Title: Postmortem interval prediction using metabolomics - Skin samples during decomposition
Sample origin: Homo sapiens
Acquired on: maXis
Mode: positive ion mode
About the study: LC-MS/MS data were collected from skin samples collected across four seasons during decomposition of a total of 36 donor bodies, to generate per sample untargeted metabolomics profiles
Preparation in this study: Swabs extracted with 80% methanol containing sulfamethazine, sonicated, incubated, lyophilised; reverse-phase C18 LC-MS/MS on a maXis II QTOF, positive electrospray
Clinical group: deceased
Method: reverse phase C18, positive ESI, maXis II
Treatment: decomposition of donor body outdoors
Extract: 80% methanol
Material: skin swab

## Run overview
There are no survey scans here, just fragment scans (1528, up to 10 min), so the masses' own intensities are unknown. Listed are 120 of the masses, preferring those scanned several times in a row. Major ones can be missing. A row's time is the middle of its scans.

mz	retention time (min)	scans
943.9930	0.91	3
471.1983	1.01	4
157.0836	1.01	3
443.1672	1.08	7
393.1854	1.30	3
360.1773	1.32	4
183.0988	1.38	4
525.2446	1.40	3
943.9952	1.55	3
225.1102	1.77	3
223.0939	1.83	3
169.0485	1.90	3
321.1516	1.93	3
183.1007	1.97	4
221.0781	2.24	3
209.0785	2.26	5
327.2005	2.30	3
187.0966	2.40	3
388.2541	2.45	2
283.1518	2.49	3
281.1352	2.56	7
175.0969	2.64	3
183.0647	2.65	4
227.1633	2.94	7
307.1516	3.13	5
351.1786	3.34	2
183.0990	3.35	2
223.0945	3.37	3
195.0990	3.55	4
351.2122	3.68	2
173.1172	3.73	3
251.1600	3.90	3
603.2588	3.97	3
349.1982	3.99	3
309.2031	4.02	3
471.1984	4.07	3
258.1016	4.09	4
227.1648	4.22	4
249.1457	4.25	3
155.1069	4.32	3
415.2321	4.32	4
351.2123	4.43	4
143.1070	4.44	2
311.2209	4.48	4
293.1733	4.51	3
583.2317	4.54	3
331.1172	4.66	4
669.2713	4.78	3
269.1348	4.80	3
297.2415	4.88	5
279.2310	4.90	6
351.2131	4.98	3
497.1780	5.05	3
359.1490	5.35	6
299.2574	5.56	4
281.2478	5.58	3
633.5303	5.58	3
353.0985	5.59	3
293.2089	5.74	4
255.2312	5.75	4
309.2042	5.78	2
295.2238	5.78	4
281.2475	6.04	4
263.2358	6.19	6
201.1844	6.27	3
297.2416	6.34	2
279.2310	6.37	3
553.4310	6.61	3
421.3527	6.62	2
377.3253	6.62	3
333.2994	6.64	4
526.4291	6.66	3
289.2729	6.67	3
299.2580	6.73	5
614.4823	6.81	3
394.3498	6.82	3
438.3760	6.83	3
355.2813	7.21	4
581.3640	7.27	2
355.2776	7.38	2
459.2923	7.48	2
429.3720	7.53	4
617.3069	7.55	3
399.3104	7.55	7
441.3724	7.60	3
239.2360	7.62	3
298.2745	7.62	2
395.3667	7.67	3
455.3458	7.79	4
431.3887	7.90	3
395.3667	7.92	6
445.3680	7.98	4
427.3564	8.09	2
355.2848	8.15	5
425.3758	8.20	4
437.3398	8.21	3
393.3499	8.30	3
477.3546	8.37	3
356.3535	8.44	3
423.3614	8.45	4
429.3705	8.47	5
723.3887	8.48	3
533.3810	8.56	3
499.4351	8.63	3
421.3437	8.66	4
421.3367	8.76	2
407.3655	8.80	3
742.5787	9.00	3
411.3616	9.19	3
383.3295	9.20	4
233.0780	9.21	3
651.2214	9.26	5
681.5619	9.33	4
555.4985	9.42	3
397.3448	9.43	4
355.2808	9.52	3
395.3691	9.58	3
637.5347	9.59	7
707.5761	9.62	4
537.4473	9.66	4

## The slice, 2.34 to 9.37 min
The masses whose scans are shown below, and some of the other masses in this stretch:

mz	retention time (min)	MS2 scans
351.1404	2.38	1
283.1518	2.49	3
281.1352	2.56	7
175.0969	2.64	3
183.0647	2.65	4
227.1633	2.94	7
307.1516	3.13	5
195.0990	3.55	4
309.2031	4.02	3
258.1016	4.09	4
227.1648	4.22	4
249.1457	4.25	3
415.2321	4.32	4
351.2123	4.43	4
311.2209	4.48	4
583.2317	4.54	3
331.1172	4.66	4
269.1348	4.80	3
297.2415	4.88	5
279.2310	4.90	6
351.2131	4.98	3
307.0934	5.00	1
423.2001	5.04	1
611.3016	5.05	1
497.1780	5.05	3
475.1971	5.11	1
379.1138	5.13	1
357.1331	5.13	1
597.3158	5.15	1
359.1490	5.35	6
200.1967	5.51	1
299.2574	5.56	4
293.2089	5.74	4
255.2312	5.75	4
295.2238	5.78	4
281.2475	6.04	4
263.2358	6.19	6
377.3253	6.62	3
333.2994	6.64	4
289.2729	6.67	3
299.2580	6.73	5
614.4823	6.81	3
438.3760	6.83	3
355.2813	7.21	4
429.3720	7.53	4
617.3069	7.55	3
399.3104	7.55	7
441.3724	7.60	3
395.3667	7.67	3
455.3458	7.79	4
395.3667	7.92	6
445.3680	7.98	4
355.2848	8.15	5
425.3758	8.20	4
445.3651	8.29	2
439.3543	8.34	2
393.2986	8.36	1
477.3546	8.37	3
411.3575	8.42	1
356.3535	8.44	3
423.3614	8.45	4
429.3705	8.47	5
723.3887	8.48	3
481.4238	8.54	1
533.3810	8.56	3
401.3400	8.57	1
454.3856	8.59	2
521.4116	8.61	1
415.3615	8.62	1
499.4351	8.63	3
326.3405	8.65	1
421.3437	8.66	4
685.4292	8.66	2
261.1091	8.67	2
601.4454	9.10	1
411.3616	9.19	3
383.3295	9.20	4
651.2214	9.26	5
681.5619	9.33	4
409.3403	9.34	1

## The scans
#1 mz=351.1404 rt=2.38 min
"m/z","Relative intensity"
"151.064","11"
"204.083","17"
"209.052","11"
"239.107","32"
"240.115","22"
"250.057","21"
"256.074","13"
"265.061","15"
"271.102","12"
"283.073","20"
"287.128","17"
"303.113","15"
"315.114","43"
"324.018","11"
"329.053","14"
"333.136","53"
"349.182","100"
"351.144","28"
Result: Ion formula probably C18H23O7+. The call may need more than this one scan. Some main peaks are unassigned, so the spectrum may be mixed.

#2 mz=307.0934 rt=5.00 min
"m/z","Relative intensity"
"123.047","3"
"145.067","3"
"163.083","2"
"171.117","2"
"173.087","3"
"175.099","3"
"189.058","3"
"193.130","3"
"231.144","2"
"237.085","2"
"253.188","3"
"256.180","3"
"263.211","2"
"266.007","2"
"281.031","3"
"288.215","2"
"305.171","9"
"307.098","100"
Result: Ion formula probably C17H16NaO4+. This ion alone may not settle the call.

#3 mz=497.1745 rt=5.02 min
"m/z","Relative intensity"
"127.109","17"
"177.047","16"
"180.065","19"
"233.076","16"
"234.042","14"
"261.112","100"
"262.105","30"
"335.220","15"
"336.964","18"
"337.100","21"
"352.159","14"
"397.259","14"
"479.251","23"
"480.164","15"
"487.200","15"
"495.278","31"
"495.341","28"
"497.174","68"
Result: Ion formula probably C25H30NaO9+. A better scan would help confirm this.

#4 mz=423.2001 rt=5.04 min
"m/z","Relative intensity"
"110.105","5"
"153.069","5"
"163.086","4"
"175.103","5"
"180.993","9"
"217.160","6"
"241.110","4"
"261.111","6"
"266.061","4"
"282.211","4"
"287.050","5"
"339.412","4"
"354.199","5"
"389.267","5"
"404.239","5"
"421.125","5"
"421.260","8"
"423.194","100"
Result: Ion formula probably C20H32NaO8+. This ion alone may not settle the call.

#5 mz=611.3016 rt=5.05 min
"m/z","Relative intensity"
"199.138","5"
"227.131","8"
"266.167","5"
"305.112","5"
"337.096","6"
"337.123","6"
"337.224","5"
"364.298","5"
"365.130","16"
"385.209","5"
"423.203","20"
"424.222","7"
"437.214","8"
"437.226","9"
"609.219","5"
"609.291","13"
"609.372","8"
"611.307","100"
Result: The ion is C29H48NaO12+. This ion alone may not settle the call.

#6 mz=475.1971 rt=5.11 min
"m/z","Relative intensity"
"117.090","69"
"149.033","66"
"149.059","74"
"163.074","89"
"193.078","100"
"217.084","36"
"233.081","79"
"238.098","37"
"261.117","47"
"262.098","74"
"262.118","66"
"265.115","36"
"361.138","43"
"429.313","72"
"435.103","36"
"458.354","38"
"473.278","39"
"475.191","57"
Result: Ion formula probably C25H31O9+. This ion alone may not settle the call. Some main peaks are unassigned, so the spectrum may be mixed.

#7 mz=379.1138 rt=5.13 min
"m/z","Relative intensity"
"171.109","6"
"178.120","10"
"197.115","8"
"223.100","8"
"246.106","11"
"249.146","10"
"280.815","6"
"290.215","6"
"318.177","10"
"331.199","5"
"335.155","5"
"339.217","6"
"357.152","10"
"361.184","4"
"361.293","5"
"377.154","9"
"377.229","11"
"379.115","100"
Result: Ion formula probably C20H20NaO6+. This ion alone may not settle the call.

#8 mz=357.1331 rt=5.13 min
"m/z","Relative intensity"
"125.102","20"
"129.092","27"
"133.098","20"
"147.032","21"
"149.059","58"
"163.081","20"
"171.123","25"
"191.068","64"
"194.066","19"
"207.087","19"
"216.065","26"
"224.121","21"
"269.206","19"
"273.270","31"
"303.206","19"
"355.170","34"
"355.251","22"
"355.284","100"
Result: Ion formula probably C20H21O6+. Some main peaks are unassigned, so the spectrum may be mixed.

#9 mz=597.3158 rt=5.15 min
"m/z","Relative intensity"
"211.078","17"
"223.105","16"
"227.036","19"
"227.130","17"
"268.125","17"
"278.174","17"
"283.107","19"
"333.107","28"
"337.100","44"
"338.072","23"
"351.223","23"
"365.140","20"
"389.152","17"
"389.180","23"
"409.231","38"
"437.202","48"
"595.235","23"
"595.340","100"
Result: Ion formula probably C29H50NaO11+. This ion alone may not settle the call.

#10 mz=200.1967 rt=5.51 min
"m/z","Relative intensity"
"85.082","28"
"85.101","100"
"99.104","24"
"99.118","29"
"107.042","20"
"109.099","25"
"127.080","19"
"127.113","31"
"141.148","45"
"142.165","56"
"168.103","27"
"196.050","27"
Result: Formula: undetermined. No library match.

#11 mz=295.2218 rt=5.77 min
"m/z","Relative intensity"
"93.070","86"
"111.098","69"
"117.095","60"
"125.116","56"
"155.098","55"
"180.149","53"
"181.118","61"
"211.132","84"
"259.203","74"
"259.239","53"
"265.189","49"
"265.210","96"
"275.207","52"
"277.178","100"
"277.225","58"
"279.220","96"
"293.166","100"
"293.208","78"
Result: Neutral losses: CH2O to 265.210, 2 H2O to 259.203. Formula: undetermined. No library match.

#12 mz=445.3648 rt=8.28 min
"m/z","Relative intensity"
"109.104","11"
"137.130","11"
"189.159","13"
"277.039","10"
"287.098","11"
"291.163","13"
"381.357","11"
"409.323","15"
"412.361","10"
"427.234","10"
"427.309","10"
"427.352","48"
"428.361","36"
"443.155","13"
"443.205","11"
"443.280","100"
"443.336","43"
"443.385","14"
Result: Ion formula probably C29H49O3+. A better scan would help confirm this. Some main peaks are unassigned, so the spectrum may be mixed.

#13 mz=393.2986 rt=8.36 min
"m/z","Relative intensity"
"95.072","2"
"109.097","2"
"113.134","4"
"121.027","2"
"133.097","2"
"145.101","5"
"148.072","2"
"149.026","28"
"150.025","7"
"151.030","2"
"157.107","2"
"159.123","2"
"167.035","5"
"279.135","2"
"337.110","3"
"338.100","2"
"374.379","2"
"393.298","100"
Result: Ion formula probably C24H41O4+. A better scan would help confirm this.

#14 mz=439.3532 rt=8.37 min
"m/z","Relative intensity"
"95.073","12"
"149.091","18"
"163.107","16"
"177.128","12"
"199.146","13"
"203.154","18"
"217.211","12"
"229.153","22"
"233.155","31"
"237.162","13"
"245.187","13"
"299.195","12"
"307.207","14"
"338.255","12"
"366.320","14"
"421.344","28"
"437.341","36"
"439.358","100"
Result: Ion formula probably C30H47O2+. A better scan would help confirm this.

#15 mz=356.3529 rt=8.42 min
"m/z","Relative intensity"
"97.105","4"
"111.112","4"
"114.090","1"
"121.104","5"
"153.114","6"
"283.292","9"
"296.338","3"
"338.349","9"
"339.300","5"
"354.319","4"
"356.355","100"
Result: The ion is C22H46NO2+. A better scan would help confirm this.

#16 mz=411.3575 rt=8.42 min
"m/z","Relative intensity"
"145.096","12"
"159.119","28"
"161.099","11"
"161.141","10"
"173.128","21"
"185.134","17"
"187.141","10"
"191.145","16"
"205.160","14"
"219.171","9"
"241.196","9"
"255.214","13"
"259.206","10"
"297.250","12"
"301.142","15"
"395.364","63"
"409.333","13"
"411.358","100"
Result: Low-mass fragments fit 161.141 C6H17N4O+. Formula: undetermined. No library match.

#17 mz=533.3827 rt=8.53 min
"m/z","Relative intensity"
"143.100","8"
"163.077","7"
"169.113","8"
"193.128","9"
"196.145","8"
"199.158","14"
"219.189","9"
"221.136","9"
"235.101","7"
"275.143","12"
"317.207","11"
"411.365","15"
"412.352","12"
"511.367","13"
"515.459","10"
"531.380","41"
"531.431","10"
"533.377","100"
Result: Ion formula probably C30H54NaO6+. This ion alone may not settle the call.

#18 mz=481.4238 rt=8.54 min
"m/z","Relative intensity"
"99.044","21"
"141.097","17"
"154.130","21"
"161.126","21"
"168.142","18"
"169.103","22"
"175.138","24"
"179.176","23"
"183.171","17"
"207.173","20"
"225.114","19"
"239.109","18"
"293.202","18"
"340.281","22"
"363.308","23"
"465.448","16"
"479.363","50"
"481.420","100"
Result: Ion formula probably C30H57O4+. This ion alone may not settle the call. Some main peaks are unassigned, so the spectrum may be mixed.

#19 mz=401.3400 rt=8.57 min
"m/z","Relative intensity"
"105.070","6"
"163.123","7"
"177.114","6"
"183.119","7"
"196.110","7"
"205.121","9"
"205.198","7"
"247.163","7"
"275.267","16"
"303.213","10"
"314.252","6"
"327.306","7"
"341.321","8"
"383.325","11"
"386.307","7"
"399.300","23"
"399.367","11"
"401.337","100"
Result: Ion formula probably C27H45O2+.

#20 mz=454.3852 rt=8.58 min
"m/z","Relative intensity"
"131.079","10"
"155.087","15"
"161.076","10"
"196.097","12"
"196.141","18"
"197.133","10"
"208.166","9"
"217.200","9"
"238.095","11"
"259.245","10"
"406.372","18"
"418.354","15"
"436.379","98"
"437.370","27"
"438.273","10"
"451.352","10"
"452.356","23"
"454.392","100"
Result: The ion is C27H52NO4+. A better scan would help confirm this.
Assigned peaks:
- 454.392 precursor
- 436.379 C27H50NO3+
- 406.372 C26H48NO2+
- 197.133 C15H17+
- 196.097 C10H14NO3+
- 155.087 C12H11+

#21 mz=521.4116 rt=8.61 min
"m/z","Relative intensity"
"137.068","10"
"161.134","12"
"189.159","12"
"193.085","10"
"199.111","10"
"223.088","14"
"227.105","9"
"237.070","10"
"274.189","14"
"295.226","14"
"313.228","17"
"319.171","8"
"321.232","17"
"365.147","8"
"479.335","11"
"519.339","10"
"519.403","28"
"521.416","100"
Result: Ion formula probably C30H58NaO5+. This ion alone may not settle the call.

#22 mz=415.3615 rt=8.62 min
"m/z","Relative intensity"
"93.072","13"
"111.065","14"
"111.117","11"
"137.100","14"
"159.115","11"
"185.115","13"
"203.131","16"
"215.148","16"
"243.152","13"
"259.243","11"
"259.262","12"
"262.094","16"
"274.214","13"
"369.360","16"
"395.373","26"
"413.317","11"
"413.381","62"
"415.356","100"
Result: Neutral losses: CH2O2 to 369.360. Low-mass fragments fit 111.117 C8H15+, 111.065 C4H7N4+. Formula: undetermined. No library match.

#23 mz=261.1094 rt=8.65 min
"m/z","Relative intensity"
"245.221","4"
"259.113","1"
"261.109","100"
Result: Ion formula probably C13H18NaO4+. This ion alone may not settle the call.

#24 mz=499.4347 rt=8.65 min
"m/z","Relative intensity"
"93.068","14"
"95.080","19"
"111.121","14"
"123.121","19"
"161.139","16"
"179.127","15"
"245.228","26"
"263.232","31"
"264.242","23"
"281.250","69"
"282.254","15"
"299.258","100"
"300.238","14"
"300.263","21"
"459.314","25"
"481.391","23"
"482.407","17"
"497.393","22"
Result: Ion formula probably C30H59O5+.

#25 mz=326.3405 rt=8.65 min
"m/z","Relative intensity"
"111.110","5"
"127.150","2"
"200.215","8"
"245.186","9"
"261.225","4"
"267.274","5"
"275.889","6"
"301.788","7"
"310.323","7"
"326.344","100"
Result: The ion is C21H44NO+. A better scan would help confirm this.

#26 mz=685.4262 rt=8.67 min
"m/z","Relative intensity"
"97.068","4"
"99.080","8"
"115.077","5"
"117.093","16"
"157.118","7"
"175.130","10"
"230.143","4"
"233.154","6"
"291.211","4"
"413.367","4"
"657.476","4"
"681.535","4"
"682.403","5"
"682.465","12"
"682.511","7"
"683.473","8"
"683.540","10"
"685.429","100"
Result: Ion formula probably C42H63NaO4P+. This ion alone may not settle the call.

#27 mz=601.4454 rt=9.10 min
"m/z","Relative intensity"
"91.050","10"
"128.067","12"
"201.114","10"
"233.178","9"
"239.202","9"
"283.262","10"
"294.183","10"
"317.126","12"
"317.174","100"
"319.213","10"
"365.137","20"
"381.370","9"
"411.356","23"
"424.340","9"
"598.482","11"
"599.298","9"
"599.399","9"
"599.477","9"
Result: Ion formula probably C37H61O6+.
Assigned peaks:
- 381.370 C25H49O2+
- 319.213 C16H31O6+
- 317.174 C19H25O4+
- 283.262 C18H35O2+
- 239.202 C15H27O2+
- 201.114 C10H17O4+

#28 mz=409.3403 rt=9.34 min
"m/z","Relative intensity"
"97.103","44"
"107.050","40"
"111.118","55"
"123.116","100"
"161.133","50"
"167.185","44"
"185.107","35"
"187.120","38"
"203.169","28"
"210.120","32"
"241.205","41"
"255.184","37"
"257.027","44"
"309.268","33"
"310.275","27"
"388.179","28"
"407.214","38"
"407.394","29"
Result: Low-mass fragments fit 161.133 C12H17+, 111.118 C8H15+, 97.103 C7H13+. Candidate ion formulas, none certain: C24H45N2O3+, score 0.30. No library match.

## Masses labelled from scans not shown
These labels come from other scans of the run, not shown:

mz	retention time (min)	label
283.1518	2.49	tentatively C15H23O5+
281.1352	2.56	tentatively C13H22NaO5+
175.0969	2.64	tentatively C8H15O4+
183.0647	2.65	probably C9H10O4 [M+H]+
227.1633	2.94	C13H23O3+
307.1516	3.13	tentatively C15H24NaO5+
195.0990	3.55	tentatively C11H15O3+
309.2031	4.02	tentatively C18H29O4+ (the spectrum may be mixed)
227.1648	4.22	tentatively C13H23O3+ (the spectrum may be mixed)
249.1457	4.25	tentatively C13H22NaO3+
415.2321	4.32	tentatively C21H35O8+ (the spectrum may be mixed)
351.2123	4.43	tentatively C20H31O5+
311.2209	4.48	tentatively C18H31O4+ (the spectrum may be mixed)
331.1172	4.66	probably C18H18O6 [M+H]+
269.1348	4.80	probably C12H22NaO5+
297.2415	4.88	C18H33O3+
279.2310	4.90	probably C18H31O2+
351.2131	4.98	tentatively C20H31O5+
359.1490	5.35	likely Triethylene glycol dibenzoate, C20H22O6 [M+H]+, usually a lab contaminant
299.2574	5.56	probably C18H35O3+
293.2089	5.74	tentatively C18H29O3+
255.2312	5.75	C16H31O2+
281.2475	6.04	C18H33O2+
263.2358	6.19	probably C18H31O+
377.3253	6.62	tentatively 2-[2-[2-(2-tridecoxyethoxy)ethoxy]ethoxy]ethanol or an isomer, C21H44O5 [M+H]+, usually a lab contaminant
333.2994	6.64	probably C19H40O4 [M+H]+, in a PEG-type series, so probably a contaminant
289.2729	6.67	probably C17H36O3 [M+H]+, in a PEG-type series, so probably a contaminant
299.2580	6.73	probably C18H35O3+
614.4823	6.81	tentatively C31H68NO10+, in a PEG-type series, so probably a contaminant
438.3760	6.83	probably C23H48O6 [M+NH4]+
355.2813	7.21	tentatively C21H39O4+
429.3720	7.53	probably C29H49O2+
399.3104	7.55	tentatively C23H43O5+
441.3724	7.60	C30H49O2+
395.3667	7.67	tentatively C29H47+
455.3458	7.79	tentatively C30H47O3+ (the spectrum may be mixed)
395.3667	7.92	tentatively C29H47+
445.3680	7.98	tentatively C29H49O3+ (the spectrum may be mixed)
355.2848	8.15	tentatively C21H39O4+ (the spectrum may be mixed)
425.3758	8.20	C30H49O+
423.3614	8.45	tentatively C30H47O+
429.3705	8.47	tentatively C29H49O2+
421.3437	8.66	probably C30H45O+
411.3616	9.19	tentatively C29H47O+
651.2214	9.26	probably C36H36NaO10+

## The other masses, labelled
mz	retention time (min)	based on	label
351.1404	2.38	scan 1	tentatively C18H23O7+ (the spectrum may be mixed)
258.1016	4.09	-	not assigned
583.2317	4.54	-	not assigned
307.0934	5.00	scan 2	tentatively C17H16NaO4+
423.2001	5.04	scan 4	tentatively C20H32NaO8+
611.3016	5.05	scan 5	probably C29H48NaO12+
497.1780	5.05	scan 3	tentatively C25H30NaO9+
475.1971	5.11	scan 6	tentatively C25H31O9+ (the spectrum may be mixed)
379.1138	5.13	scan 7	tentatively C20H20NaO6+
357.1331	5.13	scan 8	tentatively C20H21O6+ (the spectrum may be mixed)
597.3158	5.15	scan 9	tentatively C29H50NaO11+
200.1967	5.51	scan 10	not assigned
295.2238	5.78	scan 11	not assigned
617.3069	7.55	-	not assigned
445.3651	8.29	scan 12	tentatively C29H49O3+ (the spectrum may be mixed)
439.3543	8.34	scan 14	tentatively C30H47O2+
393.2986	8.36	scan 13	tentatively C24H41O4+
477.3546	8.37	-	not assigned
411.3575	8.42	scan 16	not assigned
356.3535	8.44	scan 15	probably C22H46NO2+
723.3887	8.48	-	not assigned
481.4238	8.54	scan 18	tentatively C30H57O4+ (the spectrum may be mixed)
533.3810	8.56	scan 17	tentatively C30H54NaO6+
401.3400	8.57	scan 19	tentatively C27H45O2+
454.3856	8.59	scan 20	probably C27H52NO4+
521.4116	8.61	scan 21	tentatively C30H58NaO5+
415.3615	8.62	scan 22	not assigned
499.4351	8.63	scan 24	tentatively C30H59O5+
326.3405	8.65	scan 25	probably C21H44NO+
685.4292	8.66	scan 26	tentatively C42H63NaO4P+
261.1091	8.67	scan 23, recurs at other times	tentatively C13H18NaO4+ (perhaps background, or a peak's tail)
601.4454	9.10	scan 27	tentatively C37H61O6+
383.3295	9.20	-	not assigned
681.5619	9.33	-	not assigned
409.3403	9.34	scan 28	not assigned